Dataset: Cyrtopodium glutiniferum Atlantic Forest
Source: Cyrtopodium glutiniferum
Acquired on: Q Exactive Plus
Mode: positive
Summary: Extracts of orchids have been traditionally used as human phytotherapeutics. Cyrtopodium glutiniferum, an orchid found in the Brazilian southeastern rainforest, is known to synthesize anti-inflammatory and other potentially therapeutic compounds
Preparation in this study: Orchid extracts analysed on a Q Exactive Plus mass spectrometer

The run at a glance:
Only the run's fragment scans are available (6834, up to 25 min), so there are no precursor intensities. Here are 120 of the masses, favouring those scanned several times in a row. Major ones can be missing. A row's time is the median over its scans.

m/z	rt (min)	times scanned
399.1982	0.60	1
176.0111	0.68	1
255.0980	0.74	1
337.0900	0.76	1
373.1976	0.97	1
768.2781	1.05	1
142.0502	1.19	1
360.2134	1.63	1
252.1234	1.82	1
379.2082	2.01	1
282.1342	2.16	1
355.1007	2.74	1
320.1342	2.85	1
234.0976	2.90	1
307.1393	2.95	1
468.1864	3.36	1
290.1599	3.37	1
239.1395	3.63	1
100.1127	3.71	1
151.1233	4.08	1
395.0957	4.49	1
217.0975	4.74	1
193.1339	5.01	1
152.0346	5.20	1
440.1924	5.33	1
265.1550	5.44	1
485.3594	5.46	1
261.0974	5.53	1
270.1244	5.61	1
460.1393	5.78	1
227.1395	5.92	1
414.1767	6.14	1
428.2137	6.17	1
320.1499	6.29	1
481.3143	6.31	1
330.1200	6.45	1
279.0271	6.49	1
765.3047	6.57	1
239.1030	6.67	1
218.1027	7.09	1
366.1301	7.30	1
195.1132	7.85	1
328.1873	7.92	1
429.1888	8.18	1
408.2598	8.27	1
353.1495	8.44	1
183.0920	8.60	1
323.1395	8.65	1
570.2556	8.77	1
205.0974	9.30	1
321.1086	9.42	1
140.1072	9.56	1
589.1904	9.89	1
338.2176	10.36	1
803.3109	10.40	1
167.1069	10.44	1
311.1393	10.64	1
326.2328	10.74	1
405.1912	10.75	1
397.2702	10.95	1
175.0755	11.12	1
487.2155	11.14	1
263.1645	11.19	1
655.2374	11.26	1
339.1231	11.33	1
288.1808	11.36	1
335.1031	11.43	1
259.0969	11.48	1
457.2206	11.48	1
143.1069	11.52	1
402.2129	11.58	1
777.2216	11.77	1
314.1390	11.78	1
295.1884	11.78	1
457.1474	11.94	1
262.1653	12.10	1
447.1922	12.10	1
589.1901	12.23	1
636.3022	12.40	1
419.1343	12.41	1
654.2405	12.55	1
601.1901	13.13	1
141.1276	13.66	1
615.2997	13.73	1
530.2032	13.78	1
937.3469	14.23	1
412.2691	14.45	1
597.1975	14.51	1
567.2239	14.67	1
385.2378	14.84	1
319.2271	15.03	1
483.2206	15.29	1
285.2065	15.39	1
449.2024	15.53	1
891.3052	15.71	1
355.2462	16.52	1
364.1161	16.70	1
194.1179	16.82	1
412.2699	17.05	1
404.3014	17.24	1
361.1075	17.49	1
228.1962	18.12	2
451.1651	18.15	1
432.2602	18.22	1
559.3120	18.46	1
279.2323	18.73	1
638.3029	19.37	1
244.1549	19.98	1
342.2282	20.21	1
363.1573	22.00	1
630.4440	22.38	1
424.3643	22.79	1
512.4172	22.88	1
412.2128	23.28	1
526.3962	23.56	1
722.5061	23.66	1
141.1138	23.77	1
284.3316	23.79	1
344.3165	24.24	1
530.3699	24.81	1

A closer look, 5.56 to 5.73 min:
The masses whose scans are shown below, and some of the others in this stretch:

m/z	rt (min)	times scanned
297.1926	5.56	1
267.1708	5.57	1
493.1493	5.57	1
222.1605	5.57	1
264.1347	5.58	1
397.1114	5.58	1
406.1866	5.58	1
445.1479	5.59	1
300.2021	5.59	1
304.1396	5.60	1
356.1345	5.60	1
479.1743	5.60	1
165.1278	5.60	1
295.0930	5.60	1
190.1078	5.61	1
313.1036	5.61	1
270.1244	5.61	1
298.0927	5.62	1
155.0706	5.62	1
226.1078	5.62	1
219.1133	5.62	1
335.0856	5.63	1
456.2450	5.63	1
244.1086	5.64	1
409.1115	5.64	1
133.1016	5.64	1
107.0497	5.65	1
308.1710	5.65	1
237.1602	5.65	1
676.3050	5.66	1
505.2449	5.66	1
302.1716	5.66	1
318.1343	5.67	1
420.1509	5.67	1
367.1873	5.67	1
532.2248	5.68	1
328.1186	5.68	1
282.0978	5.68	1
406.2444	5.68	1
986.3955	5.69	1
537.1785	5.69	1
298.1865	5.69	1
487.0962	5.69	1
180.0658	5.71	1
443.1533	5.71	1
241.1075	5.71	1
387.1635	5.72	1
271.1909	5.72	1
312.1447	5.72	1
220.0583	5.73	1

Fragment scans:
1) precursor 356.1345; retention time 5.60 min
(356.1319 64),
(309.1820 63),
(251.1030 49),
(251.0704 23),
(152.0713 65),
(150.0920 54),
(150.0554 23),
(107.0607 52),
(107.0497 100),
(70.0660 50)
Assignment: Low-mass fragments fit 152.0713 C8H10NO2+, 150.0920 C9H12NO+, 150.0554 C8H8NO2+, 107.0607 C6H7N2+, 107.0497 C7H7O+.

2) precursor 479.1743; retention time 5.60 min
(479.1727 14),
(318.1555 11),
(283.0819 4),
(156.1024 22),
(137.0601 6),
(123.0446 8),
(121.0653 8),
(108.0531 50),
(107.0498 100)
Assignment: Ion C18H32NaO13+, likely [M+Na]+ of C18H32O13; structure open. Another ion of the same compound would help confirm this.

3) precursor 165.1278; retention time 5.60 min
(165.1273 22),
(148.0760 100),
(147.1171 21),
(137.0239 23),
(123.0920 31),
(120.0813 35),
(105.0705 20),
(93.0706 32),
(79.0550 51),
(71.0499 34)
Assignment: Precursor loses H2O to 147.1171. Low-mass fragments fit 123.0920 C7H11N2+, 120.0813 C8H10N+, 93.0706 C7H9+, 79.0550 C6H7+, 71.0499 C4H7O+.

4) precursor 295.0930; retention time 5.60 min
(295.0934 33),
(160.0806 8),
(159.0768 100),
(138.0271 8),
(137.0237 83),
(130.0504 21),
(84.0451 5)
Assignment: Fragment formulas: 159.0768 C6H11N2O3+, 137.0237 C7H5O3+, 130.0504 C5H8NO3+, 84.0451 C4H6NO+. Best ion formula, uncertain: C13H15N2O6+.

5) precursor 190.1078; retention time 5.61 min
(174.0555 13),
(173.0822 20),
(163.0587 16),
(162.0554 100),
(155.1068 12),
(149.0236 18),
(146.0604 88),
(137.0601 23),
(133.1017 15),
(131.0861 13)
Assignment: Precursor loses NH3 to 173.0822. Fragment formulas: 173.0822 C8H13O4+, 137.0601 C8H9O2+. Ion C8H16NO4+, likely [M+NH4]+ of C8H12O4; structure open. Much of the strong signal is not assigned to this ion.

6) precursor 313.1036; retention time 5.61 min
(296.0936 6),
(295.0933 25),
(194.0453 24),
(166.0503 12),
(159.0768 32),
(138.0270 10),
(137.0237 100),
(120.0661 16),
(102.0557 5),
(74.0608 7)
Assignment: Precursor loses H2O to 295.0933. Assigned product ions: 295.0933 C13H15N2O6+, 194.0453 C9H8NO4+, 166.0503 C8H8NO3+, 159.0768 C6H11N2O3+, 137.0237 C7H5O3+, 120.0661 C4H10NO3+. [M+H]+ of C13H16N2O7; a weak lead is CC(O)C(NC(=O)CNC(=O)c1cccc(O)c1O)C(=O)O or something close to it. Class: Carboxylic acids and derivatives.
Structure candidates for C13H16N2O7 [M+H]+, most likely first: CC(O)C(NC(=O)CNC(=O)c1cccc(O)c1O)C(=O)O: 47% | none of these: 53%

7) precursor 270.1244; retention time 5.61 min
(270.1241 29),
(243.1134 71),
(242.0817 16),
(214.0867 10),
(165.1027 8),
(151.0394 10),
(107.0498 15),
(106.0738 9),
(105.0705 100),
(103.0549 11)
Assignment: Composition C15H16N3O2+; not identified further.

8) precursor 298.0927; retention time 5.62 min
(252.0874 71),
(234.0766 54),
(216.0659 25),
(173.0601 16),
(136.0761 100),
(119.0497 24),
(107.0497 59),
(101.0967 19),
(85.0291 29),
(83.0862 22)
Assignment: Precursor loses CH2O2 to 252.0874, CH2O2 + H2O to 234.0766. Fragments: 252.0874 C12H14NO5+, 136.0761 C8H10NO+. [M+H]+ of C13H15NO7; a weak lead is O=C(O)CC(O)C(=O)NC(Cc1ccc(O)cc1)C(=O)O or something close to it. Class: Carboxylic acids and derivatives.
Structure candidates for C13H15NO7 [M+H]+, most likely first: O=C(O)CC(O)C(=O)NC(Cc1ccc(O)cc1)C(=O)O: 28% | O=C(CC(O)C(=O)O)NC(Cc1ccc(O)cc1)C(=O)O (in silico): 4% | none of these: 68%

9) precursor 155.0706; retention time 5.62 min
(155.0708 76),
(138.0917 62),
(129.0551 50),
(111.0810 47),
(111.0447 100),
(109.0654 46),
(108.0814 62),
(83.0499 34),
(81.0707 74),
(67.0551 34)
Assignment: Comes out with scan 5, and together they fit one molecule, C8H12O4, as [M+NH4]+ there and [M+H-H2O]+ here. So this ion is probably C8H11O3+.

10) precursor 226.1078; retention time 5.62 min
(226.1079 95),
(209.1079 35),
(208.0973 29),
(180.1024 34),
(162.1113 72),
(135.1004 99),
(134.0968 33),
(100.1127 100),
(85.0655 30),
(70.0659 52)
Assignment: Precursor loses H2O to 208.0973, CH2O2 to 180.1024. Fragment formulas: 208.0973 C11H14NO3+, 180.1024 C10H14NO2+, 134.0968 C9H12N+, 85.0655 C5H9O+, 70.0659 C4H8N+. Composition C11H16NO4+; not identified further.

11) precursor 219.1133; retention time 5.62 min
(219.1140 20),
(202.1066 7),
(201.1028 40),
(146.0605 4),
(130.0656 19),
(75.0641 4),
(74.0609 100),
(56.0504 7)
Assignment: Assigned product ions: 201.1028 C12H13N2O+, 130.0656 C9H8N+, 74.0609 C3H8NO+. Ion C12H15N2O2+, likely [M+H]+ of C12H14N2O2; structure open.
Structure candidates for C12H14N2O2 [M+H]+, most likely first: 2-(2-hydroxyethylamino)-1-(1H-indol-3-yl)ethanone, O=C(CNCCO)c1c[nH]c2ccccc12: 37% | none of these: 63%

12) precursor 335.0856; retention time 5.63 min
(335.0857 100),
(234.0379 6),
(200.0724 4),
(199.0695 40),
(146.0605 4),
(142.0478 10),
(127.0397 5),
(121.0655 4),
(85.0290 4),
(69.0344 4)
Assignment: Appears at about the same time as scan 6, and together they fit one molecule, C13H16N2O7, as [M+H]+ there and [M+Na]+ here. [M+Na]+ of C13H16N2O7; a weak lead is CC(O)C(NC(=O)CNC(=O)c1cccc(O)c1O)C(=O)O or something close to it. Class: Carboxylic acids and derivatives. Another ion of the same compound would help confirm this.

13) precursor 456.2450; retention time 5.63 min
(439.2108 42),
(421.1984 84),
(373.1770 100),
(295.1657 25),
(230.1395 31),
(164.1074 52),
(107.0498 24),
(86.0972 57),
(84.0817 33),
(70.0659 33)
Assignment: Low-mass fragments fit 164.1074 C10H14NO+, 107.0498 C7H7O+, 86.0972 C5H12N+, 84.0817 C5H10N+, 70.0659 C4H8N+.

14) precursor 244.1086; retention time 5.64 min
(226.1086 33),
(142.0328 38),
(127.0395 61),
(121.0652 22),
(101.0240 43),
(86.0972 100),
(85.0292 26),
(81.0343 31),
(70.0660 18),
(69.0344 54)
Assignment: Low-mass fragments fit 121.0652 C8H9O+, 86.0972 C5H12N+, 85.0292 C4H5O2+, 81.0343 C5H5O+, 70.0660 C4H8N+.

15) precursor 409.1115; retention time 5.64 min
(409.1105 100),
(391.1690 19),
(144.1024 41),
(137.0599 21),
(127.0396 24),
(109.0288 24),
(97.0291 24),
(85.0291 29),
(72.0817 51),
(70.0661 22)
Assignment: Low-mass fragments fit 144.1024 C7H14NO2+, 127.0396 C6H7O3+, 109.0288 C6H5O2+, 97.0291 C5H5O2+, 85.0291 C4H5O2+.

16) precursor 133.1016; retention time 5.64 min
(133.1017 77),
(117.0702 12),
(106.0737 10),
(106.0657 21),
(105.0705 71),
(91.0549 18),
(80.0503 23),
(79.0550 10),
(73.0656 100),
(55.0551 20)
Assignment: Precursor loses C2H4 to 105.0705, C3H6 to 91.0549, C6H6 to 55.0551. Composition C10H13+; not identified further. A better scan would help confirm this.

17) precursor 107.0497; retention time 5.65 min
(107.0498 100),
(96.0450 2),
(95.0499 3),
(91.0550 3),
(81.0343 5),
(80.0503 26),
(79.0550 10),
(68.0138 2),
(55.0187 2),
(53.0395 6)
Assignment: Precursor loses CO to 79.0550. Composition C7H7O+; not identified further.

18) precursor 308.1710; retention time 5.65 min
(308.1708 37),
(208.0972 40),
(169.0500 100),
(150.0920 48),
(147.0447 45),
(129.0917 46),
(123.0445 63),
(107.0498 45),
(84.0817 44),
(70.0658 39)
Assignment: Composition C13H26NO7+; not identified further. A better scan would help confirm this.

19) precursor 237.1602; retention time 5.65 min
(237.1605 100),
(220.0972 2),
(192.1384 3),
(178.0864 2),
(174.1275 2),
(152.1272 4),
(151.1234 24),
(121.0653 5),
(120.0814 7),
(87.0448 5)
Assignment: Fragments: 192.1384 C12H18NO+, 178.0864 C10H12NO2+, 151.1234 C9H15N2+, 121.0653 C8H9O+, 120.0814 C8H10N+, 87.0448 C4H7O2+. Composition C13H21N2O2+; not identified further.

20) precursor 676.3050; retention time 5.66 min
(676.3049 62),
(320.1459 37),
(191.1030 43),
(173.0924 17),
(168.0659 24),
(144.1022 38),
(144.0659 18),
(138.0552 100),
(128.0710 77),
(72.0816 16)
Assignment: Ion C28H46N5O14+, likely [M+H]+ of C28H45N5O14; structure open.
Structure candidates for C28H45N5O14 [M+H]+, most likely first: CC(=O)NC1C2OCC(O2)C(O)C1OC(C)C(=O)NC(C(=O)NC(CCC(=O)NC(CCCC(N)C(=O)O)C(=O)O)C(=O)O)C(C)C (in silico): 12% | none of these: 88%

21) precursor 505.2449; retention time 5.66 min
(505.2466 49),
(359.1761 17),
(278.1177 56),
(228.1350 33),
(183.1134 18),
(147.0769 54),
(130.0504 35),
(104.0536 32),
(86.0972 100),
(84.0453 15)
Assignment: Peaks explained: 278.1177 C10H20N3O4S+, 147.0769 C5H11N2O3+, 130.0504 C5H8NO3+, 86.0972 C5H12N+. Ion C20H37N6O7S+, likely [M+H]+ of C20H36N6O7S; structure open. Class: Polypeptides.
Structure candidates for C20H36N6O7S [M+H]+, most likely first: CSCCC(NC(=O)C(CC(N)=O)NC(=O)C(N)CC(C)C)C(=O)NC(CCC(N)=O)C(=O)O (in silico): 16% | none of these: 84%

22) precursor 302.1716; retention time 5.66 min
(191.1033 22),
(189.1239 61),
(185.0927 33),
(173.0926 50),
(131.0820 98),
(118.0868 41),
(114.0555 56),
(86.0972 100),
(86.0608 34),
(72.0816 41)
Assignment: Peaks explained: 131.0820 C5H11N2O2+, 86.0972 C5H12N+. Ion C13H24N3O5+, likely [M+H]+ of C13H23N3O5; structure open.

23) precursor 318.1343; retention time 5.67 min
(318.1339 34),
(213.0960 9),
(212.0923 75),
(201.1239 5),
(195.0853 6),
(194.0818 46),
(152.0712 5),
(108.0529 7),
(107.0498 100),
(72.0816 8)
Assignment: Fragments: 212.0923 C10H14NO4+, 194.0818 C10H12NO3+, 107.0498 C7H7O+, 72.0816 C4H10N+. Best ion formula, uncertain: C17H20NO5+.

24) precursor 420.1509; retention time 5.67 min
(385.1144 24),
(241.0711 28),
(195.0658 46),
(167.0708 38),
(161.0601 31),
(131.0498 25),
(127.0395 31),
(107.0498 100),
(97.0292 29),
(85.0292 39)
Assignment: Composition C17H26NO11+; not identified further.

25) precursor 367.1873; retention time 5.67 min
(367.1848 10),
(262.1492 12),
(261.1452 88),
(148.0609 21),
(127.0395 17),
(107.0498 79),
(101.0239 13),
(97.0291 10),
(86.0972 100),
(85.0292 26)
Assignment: Fragment formulas: 261.1452 C11H21N2O5+, 148.0609 C5H10NO4+, 127.0395 C6H7O3+, 107.0498 C7H7O+, 86.0972 C5H12N+, 85.0292 C4H5O2+. Ion C18H27N2O6+, likely [M+H]+ of C18H26N2O6; structure open. Class: Carboxylic acids and derivatives.

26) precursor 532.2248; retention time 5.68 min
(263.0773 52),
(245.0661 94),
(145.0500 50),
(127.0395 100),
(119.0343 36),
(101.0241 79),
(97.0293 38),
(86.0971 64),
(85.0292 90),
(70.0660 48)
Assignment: Fragments: 245.0661 C10H13O7+, 127.0395 C6H7O3+, 85.0292 C4H5O2+. Composition C20H38NO15+; not identified further.

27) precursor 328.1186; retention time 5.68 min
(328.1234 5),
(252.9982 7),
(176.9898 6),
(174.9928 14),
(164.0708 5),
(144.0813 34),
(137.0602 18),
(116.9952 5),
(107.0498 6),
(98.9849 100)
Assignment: Low-mass fragments fit 144.0813 C10H10N+, 107.0498 C7H7O+.

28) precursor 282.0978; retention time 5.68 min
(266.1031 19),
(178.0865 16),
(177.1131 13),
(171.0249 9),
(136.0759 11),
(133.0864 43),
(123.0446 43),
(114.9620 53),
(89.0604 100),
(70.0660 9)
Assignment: Fragments: 178.0865 C10H12NO2+, 136.0759 C8H10NO+, 123.0446 C7H7O2+, 89.0604 C4H9O2+, 70.0660 C4H8N+. Best ion formula, uncertain: C13H16NO6+.

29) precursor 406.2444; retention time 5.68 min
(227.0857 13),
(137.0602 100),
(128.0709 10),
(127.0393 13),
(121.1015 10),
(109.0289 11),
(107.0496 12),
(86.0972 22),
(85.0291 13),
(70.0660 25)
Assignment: Fragments: 137.0602 C8H9O2+, 127.0393 C6H7O3+, 85.0291 C4H5O2+. Best ion formula, uncertain: C19H36NO8+.

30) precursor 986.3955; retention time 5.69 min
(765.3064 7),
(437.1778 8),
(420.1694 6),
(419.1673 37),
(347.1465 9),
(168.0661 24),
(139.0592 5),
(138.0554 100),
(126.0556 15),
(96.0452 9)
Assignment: Low-mass fragments fit 168.0661 C8H10NO3+, 138.0554 C7H8NO2+, 126.0556 C6H8NO2+, 96.0452 C5H6NO+.

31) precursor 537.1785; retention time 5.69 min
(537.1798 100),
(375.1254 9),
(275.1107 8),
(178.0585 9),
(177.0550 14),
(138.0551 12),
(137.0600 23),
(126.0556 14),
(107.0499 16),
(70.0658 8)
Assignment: Low-mass fragments fit 126.0556 C6H8NO2+, 107.0499 C7H7O+, 70.0658 C4H8N+.

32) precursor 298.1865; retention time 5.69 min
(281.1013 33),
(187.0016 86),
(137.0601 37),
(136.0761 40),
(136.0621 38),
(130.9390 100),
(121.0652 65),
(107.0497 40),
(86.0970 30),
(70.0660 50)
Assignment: Best ion formula, uncertain: C12H28NO7+. The call may need more than this one scan.

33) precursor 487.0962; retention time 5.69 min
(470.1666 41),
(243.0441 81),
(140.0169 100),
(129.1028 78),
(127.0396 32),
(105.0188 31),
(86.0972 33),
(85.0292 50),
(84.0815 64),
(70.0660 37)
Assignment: Low-mass fragments fit 129.1028 C6H13N2O+, 127.0396 C6H7O3+, 86.0972 C5H12N+, 85.0292 C4H5O2+, 84.0815 C5H10N+. Formula candidates: C26H19N2O6S+, score 0.18.

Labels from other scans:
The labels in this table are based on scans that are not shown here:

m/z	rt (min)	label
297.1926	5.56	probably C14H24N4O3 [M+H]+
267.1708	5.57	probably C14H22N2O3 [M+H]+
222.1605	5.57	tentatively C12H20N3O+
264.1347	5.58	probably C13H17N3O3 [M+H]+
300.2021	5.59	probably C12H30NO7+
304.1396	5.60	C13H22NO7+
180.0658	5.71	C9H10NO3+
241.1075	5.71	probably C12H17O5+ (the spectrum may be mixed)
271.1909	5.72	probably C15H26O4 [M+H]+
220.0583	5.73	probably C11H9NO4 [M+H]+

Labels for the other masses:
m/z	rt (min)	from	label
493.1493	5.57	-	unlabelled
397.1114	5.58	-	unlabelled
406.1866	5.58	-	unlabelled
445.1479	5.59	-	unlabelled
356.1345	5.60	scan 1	unlabelled
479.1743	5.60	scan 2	probably C18H32O13 [M+Na]+
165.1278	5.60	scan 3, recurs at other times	unlabelled (perhaps background, or a peak's tail)
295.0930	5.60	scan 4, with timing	probably [M+H-H2O]+ of the molecule that gives 313.1036 (tentatively CC(O)C(NC(=O)CNC(=O)c1cccc(O)c1O)C(=O)O or an isomer)
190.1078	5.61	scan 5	probably C8H12O4 [M+NH4]+ (the spectrum may be mixed)
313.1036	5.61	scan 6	tentatively CC(O)C(NC(=O)CNC(=O)c1cccc(O)c1O)C(=O)O or an isomer, C13H16N2O7 [M+H]+
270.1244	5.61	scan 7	C15H16N3O2+
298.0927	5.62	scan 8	tentatively O=C(O)CC(O)C(=O)NC(Cc1ccc(O)cc1)C(=O)O or an isomer, C13H15NO7 [M+H]+
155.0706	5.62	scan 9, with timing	probably [M+H-H2O]+ of the molecule that gives 190.1078 (C8H12O4)
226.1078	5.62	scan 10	C11H16NO4+
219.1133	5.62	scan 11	probably C12H14N2O2 [M+H]+
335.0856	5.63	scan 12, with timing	probably [M+Na]+ of the molecule that gives 313.1036 (tentatively CC(O)C(NC(=O)CNC(=O)c1cccc(O)c1O)C(=O)O or an isomer)
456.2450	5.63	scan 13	unlabelled
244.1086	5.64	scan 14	unlabelled
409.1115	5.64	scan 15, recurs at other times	unlabelled (perhaps background, or a peak's tail)
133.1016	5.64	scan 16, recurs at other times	probably C10H13+ (perhaps background, or a peak's tail)
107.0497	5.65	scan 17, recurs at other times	probably C7H7O+ (perhaps background, or a peak's tail)
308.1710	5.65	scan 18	probably C13H26NO7+
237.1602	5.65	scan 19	C13H21N2O2+
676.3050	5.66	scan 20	probably C28H45N5O14 [M+H]+
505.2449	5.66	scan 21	probably C20H36N6O7S [M+H]+
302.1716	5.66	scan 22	probably C13H23N3O5 [M+H]+
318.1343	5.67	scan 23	tentatively C17H20NO5+
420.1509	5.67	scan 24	C17H26NO11+
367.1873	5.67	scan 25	probably C18H26N2O6 [M+H]+
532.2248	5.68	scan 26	C20H38NO15+
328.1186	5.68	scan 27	unlabelled
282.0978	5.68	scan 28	tentatively C13H16NO6+
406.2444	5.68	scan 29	tentatively C19H36NO8+
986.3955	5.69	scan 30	unlabelled
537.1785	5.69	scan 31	unlabelled
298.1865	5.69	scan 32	tentatively C12H28NO7+
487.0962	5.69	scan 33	unlabelled
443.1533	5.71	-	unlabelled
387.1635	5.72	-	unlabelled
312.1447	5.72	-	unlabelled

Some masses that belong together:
- At 5.61 min, 2 masses probably come from one molecule, C8H12O4: 190.1078 [M+NH4]+ and 155.0706 [M+H-H2O]+.
- At 5.61 min, 3 masses probably come from one molecule, tentatively CC(O)C(NC(=O)CNC(=O)c1cccc(O)c1O)C(=O)O or an isomer (C13H16N2O7): 313.1036 [M+H]+, 335.0856 [M+Na]+ and 295.0930 [M+H-H2O]+.